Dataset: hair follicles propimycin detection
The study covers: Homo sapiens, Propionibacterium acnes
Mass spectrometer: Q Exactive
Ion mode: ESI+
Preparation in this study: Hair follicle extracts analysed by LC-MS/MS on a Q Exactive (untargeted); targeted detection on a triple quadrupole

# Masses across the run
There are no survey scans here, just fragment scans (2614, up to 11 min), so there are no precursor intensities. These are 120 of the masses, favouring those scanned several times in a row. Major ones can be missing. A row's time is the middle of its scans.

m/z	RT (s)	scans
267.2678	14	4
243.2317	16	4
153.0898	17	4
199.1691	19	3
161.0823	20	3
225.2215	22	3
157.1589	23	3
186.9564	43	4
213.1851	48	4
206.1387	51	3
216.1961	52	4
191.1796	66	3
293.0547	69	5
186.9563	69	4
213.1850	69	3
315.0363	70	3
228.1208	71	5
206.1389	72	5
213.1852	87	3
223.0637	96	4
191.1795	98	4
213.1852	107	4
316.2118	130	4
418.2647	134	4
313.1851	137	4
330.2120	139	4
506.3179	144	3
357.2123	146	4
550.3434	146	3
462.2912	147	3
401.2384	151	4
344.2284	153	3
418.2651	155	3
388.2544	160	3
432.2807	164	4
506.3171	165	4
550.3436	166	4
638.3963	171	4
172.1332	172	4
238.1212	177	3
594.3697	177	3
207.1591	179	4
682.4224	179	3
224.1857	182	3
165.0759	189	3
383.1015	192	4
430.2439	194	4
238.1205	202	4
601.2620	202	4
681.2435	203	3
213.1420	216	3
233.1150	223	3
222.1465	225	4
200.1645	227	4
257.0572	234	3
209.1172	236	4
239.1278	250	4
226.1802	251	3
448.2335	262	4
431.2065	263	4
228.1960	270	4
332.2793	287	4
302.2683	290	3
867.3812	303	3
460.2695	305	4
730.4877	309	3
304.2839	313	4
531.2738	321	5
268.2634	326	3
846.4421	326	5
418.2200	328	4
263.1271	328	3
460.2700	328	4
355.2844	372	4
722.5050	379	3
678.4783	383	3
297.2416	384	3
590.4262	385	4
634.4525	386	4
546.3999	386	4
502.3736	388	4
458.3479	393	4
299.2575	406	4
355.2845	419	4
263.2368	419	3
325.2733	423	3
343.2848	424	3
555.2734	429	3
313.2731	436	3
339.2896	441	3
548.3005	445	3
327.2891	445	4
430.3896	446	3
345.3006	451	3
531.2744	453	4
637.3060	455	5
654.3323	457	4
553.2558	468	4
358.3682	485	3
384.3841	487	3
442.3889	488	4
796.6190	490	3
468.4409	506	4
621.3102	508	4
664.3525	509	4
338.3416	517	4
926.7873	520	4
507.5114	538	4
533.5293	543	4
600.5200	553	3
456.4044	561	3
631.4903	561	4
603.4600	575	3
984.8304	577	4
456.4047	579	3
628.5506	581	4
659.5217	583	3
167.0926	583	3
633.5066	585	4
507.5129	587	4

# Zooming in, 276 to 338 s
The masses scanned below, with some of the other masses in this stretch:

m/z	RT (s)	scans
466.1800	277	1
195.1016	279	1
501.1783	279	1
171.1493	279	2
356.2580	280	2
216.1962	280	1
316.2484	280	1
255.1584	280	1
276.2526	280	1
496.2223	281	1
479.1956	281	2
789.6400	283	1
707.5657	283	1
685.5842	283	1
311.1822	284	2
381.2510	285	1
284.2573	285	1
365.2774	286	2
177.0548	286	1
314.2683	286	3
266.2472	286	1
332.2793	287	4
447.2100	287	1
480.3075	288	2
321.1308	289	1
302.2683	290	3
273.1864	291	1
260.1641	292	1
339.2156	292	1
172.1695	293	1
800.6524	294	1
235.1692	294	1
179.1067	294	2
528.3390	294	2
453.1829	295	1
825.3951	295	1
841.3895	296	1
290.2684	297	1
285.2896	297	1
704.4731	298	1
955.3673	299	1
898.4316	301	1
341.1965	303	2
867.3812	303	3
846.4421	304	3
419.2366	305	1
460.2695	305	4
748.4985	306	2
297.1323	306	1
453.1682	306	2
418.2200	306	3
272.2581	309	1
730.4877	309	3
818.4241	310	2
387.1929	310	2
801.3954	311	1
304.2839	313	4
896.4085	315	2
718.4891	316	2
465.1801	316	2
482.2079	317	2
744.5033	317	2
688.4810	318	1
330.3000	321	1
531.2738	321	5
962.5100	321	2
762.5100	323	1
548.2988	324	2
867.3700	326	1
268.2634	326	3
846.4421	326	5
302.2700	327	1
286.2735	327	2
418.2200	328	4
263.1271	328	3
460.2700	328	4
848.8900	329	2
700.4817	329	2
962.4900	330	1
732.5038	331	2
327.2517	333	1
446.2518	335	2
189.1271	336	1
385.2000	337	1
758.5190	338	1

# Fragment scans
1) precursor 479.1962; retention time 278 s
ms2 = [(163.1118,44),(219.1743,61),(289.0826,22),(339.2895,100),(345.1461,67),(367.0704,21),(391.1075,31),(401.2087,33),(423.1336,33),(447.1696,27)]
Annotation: Mass differences fit CH4O to 447.1696, C4H8 to 423.1336. Small ions: 163.1118 C11H15O+.

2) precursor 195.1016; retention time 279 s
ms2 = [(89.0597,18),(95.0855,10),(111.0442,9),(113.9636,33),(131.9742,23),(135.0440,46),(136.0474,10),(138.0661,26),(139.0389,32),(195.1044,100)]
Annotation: Mass differences fit C4H8 to 139.0389. Small ions: 138.0661 C6H8N3O+, 111.0442 C6H7O2+, 95.0855 C7H11+, 89.0597 C4H9O2+. Commonly read as 89.0597 (polyethylene glycol unit), though other structures fit.

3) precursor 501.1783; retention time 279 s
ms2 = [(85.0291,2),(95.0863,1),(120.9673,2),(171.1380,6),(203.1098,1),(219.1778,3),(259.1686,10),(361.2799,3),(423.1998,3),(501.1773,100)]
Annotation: Small ions: 171.1380 C10H19O2+, 95.0863 C7H11+, 85.0291 C4H5O2+.

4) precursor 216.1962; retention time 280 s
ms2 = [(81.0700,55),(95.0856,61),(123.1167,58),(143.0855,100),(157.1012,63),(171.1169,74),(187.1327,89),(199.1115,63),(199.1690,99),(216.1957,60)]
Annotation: Composition C12H26NO2+; not identified further. Much of the strong signal is not assigned to this ion.

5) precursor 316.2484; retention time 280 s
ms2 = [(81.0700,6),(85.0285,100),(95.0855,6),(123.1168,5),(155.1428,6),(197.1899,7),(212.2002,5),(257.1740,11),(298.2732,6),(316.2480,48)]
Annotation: Composition C17H34NO4+; not identified further. Class: Fatty Acyls.
Peaks: 316.2480 precursor | 257.1740 C14H25O4+ loss of C3H9N | 212.2002 C13H26NO+ | 197.1899 C13H25O+ | 155.1428 C10H19O+ | 95.0855 C7H11+ | 85.0285 C4H5O2+ | 81.0700 C6H9+

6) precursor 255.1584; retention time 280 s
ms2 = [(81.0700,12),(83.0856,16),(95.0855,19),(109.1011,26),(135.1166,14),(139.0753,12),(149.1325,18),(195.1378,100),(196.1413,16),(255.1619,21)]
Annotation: Likely formula C14H22O4 ([M+H]+, ion C14H23O4+).
Peaks: 255.1619 precursor | 195.1378 C12H19O2+ loss of C2H4O2 | 149.1325 C11H17+ | 139.0753 C8H11O2+ | 135.1166 C10H15+ | 109.1011 C8H13+ | 95.0855 C7H11+ | 83.0856 C6H11+ | 81.0700 C6H9+

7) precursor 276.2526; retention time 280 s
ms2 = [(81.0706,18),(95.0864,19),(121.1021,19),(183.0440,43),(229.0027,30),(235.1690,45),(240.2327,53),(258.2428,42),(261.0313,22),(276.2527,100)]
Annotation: Likely formula C15H33NO3 ([M+H]+, ion C15H34NO3+).

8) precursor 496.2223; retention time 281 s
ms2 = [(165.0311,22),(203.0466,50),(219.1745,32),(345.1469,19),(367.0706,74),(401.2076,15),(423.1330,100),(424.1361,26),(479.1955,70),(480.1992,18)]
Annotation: Mass differences fit NH3 to 479.1955. Candidate ion formulas, none certain: C21H40NO8P2+, score 0.28.

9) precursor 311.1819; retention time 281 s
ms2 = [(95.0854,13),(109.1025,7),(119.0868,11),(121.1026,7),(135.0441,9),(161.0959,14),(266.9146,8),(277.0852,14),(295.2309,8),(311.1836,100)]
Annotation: Best ion formula, uncertain: C15H28NaO5+. This ion alone may not settle the call.

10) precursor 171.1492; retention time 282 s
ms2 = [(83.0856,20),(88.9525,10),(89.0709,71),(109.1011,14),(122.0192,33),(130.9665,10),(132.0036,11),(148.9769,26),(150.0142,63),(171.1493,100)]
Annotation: Best ion formula, uncertain: C9H19N2O+. The call may need more than this one scan.

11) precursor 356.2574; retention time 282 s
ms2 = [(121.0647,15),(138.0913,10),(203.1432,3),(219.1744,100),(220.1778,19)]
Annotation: Likely formula C23H33NO2 ([M+H]+, ion C23H34NO2+).
Peaks: 219.1744 C15H23O+ | 138.0913 C8H12NO+ | 121.0647 C8H9O+

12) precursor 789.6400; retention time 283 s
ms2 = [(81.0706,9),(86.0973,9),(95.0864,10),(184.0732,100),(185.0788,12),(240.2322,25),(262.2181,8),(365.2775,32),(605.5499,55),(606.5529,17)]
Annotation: Small ions: 86.0973 C5H12N+, 81.0706 C6H9+.

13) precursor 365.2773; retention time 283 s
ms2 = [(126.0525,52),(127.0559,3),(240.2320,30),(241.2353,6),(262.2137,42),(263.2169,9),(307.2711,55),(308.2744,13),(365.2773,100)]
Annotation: [M+Na]+ of C19H38N2O3: Lauramidopropyl betaine, CCCCCCCCCCCC(=O)NCCC[N+](C)(C)CC(=O)[O-], or an isomer much like it. Class: Carboxylic acids and derivatives.
Peaks: 365.2773 precursor | 307.2711 C17H36N2NaO+ loss of C2H2O2 | 262.2137 C15H29NNaO+ | 240.2320 C15H30NO+ | 126.0525 C4H9NNaO2+

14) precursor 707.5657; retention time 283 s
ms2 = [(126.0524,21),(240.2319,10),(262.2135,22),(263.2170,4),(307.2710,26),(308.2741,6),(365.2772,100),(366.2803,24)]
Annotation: Appears at about the same time as scan 13, and together they fit one molecule, C19H38N2O3, as [M+Na]+ there and [2M+Na]+ here. That would make the ion C38H76N4NaO6+.
Peaks: 240.2319 C15H30NO+ | 126.0524 C4H9NNaO2+

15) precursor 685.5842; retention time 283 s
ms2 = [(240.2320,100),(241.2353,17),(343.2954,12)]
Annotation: Composition C38H77N4O6+; not identified further.
Peaks: 343.2954 C19H39N2O3+ | 240.2320 C15H30NO+

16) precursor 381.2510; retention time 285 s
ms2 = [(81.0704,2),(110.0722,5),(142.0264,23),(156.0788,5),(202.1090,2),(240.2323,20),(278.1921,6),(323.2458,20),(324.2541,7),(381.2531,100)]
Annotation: Elutes with scan 13, and together they fit one molecule, C19H38N2O3, as [M+Na]+ there and [M+K]+ here. [M+K]+ of C19H38N2O3; a weak lead is Lauramidopropyl betaine, CCCCCCCCCCCC(=O)NCCC[N+](C)(C)CC(=O)[O-] or something close to it. This ion alone may not settle the call.
Peaks: 381.2531 precursor | 324.2541 C19H34NO3+ | 323.2458 C17H36KN2O+ loss of C2H2O2 | 240.2323 C15H30NO+ | 156.0788 C6H15KNO+ | 142.0264 C4H9KNO2+ | 81.0704 C6H9+

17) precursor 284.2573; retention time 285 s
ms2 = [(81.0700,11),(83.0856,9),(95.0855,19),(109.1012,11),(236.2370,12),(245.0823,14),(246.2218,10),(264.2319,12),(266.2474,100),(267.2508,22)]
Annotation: Composition C17H34NO2+; not identified further.
Peaks: 266.2474 C17H32NO+ loss of H2O | 236.2370 C16H30N+ loss of CH4O2 | 109.1012 C8H13+ | 95.0855 C7H11+ | 83.0856 C6H11+ | 81.0700 C6H9+

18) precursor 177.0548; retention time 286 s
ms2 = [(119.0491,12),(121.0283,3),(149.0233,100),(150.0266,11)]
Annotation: Composition C10H9O3+; not identified further. Possibly formed in the source.
Peaks: 149.0233 C8H5O3+ loss of C2H4 | 119.0491 C8H7O+ loss of C2H2O2

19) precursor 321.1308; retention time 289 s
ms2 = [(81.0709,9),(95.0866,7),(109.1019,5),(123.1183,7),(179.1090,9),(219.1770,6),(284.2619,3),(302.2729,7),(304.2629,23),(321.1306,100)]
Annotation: Small ions: 109.1019 C8H13+.

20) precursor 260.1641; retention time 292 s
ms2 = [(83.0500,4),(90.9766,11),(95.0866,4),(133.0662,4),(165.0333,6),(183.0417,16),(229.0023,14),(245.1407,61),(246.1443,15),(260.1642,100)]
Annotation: Best ion formula, uncertain: C16H22NO2+.
Peaks: 260.1642 precursor | 245.1407 C15H19NO2+• | 83.0500 C5H7O+

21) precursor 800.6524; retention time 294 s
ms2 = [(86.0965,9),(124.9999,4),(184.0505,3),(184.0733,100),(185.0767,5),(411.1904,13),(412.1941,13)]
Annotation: [M+H]+ of PC O-38:2, C46H90NO7P (rule-based lipid annotation).
Peaks: 184.0733 C5H15NO4P+ | 124.9999 C2H6O4P+ | 86.0965 C5H12N+

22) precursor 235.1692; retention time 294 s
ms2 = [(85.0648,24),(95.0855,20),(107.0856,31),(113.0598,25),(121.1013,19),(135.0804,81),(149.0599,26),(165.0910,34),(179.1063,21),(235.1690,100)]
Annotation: Likely formula C15H22O2 ([M+H]+, ion C15H23O2+).
Peaks: 235.1690 precursor | 179.1063 C11H15O2+ loss of C4H8 | 165.0910 C10H13O2+ loss of C5H10 | 149.0599 C9H9O2+ loss of C6H14 | 135.0804 C9H11O+ | 113.0598 C6H9O2+ | 107.0856 C8H11+ | 95.0855 C7H11+ | 85.0648 C5H9O+

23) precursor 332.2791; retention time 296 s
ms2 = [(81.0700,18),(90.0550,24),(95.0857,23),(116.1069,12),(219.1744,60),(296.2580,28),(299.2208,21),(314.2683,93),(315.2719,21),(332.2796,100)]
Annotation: Composition C18H38NO4+; not identified further.
Peaks: 332.2796 precursor | 314.2683 C18H36NO3+ loss of H2O | 296.2580 C18H34NO2+ loss of 2 H2O | 219.1744 C15H23O+ | 116.1069 C6H14NO+ | 95.0857 C7H11+ | 90.0550 C3H8NO2+ | 81.0700 C6H9+

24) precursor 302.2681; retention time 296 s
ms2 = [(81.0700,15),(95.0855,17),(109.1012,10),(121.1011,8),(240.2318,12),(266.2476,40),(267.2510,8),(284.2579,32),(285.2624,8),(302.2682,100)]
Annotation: Composition C17H36NO3+; not identified further.
Peaks: 302.2682 precursor | 284.2579 C17H34NO2+ loss of H2O | 266.2476 C17H32NO+ loss of 2 H2O | 240.2318 C15H30NO+ loss of C2H6O2 | 109.1012 C8H13+ | 95.0855 C7H11+ | 81.0700 C6H9+

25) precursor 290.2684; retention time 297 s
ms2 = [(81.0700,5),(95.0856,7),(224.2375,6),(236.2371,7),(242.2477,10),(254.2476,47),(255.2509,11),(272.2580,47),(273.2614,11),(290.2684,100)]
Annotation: Composition C16H36NO3+; not identified further.
Peaks: 290.2684 precursor | 272.2580 C16H34NO2+ loss of H2O | 254.2476 C16H32NO+ loss of 2 H2O | 242.2477 C15H32NO+ loss of CH4O2 | 236.2371 C16H30N+ loss of 3 H2O | 224.2375 C15H30N+ | 95.0856 C7H11+ | 81.0700 C6H9+

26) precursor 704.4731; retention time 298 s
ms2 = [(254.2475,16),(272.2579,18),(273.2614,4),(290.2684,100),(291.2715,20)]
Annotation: Candidate ion formulas, none certain: C40H66NO9+, score 0.54. If right, neutral C40H65NO9, [M+H]+. Assuming C40H66NO9+: fragment formulas: 290.2684 C16H36NO3+, 272.2579 C16H34NO2+, 254.2475 C16H32NO+.

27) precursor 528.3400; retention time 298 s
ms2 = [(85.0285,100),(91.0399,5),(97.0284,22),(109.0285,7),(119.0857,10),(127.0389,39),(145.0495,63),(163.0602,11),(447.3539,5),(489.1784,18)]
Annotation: Likely formula C24H46O11 ([M+NH4]+, ion C24H50NO11+).
Peaks: 163.0602 C6H11O5+ | 145.0495 C6H9O4+ | 127.0389 C6H7O3+ | 119.0857 C9H11+ | 109.0285 C6H5O2+ | 97.0284 C5H5O2+ | 91.0399 C3H7O3+ | 85.0285 C4H5O2+
Chance of each structure for C24H46O11 [M+NH4]+: CCCCCCCCCCCCOC1OC(COC2OC(CO)C(O)C(O)C2O)C(O)C(O)C1O 6% | CCCCCCCCCCCCOC1OC(CO)C(OC2OC(CO)C(O)C(O)C2O)C(O)C1O 4% | something else 90%

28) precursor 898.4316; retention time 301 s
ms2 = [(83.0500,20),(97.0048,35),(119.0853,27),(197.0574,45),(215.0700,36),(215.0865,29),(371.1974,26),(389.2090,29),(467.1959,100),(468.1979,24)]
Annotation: Small ions: 119.0853 C9H11+, 83.0500 C5H7O+.

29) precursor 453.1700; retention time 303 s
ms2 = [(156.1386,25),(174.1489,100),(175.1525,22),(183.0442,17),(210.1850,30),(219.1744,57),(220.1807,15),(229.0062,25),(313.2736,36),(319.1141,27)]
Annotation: Small ions: 156.1386 C9H18NO+.

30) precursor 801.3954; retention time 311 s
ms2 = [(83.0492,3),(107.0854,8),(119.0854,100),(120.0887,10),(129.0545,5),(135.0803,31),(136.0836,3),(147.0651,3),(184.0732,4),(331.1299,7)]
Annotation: Small ions: 119.0854 C9H11+, 107.0854 C8H11+.

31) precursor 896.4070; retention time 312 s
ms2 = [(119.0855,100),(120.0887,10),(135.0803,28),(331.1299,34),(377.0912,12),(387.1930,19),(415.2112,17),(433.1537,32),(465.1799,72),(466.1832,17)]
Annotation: Small ions: 119.0855 C9H11+.

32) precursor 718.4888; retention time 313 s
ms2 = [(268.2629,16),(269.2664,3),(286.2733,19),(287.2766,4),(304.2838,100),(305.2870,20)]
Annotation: Candidate ion formulas, none certain: C41H68NO9+, score 0.52. If right, neutral C41H67NO9, [M+H]+. Assuming C41H68NO9+: assigned ions: 304.2838 C17H38NO3+, 286.2733 C17H36NO2+, 268.2629 C17H34NO+.

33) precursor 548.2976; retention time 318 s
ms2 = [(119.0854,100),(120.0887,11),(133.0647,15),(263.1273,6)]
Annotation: Small ions: 119.0854 C9H11+. Candidate ion formulas, none certain: C28H42N3O8+, score 0.26; C29H46N3O3S2+, score 0.10.

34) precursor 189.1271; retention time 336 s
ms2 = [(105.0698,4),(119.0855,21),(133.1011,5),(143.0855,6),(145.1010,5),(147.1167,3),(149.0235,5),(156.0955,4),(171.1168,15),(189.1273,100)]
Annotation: Composition C13H17O+; not identified further.
Peaks: 189.1273 precursor | 171.1168 C13H15+ loss of H2O | 147.1167 C11H15+ loss of C2H2O | 145.1010 C11H13+ loss of C2H4O | 143.0855 C11H11+ loss of C2H6O | 133.1011 C10H13+ loss of C3H4O | 119.0855 C9H11+ loss of C4H6O | 105.0698 C8H9+ loss of C5H8O

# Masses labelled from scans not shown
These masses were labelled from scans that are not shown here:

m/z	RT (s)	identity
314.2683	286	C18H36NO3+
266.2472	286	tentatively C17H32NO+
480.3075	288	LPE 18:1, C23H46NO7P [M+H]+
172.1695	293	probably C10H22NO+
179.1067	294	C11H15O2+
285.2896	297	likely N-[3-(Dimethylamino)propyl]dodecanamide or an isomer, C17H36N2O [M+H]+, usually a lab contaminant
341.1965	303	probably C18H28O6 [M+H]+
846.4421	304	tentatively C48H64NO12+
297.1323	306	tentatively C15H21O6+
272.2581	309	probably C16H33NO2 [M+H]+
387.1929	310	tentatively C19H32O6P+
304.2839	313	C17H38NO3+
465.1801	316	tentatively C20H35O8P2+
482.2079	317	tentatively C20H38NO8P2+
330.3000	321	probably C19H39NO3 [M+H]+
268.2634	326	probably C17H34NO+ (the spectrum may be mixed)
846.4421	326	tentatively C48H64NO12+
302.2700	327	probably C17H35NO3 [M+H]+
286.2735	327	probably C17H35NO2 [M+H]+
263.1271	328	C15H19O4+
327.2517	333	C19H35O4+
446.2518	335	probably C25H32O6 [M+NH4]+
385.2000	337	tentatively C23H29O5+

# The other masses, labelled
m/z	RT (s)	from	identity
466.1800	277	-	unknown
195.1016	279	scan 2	unknown
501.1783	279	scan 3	unknown
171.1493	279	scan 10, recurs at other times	tentatively C9H19N2O+ (perhaps background, or a peak's tail)
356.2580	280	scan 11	probably C23H33NO2 [M+H]+
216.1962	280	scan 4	probably C12H26NO2+ (the spectrum may be mixed)
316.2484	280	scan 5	C17H34NO4+
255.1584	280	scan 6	probably C14H22O4 [M+H]+
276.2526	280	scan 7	probably C15H33NO3 [M+H]+
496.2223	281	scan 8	unknown
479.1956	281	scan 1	unknown
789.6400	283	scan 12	unknown
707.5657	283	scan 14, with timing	probably [2M+Na]+ of the molecule that gives 365.2774 (Lauramidopropyl betaine or an isomer), usually a lab contaminant
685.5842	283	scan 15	C38H77N4O6+
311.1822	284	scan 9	tentatively C15H28NaO5+
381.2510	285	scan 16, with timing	probably [M+K]+ of the molecule that gives 365.2774 (Lauramidopropyl betaine or an isomer), usually a lab contaminant
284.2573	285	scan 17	C17H34NO2+
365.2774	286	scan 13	Lauramidopropyl betaine or an isomer, C19H38N2O3 [M+Na]+, usually a lab contaminant
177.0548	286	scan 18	C10H9O3+
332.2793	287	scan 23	C18H38NO4+
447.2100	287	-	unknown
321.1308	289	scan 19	unknown
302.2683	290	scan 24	C17H36NO3+
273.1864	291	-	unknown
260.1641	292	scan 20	tentatively C16H22NO2+
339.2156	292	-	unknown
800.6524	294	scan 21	PC O-38:2, C46H90NO7P [M+H]+
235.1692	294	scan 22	probably C15H22O2 [M+H]+
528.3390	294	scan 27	probably C24H46O11 [M+NH4]+
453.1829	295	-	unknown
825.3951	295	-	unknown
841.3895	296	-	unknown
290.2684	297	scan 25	C16H36NO3+
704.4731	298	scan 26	unknown
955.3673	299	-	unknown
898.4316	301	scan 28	unknown
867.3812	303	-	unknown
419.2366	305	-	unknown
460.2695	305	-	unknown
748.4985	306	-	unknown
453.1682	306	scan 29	unknown
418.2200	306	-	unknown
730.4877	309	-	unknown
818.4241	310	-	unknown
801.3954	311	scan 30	unknown
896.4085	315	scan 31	unknown
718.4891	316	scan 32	unknown
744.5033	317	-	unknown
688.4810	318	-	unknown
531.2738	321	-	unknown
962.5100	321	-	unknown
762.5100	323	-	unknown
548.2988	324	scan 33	unknown
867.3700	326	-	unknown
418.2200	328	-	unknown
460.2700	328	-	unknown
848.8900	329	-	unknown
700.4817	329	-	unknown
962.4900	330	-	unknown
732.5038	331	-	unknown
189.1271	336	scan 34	C13H17O+
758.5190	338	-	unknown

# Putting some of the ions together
- At 286 s, 3 masses probably come from one molecule, Lauramidopropyl betaine or an isomer (C19H38N2O3), usually a lab contaminant: 365.2774 [M+Na]+, 381.2510 [M+K]+ and 707.5657 [2M+Na]+.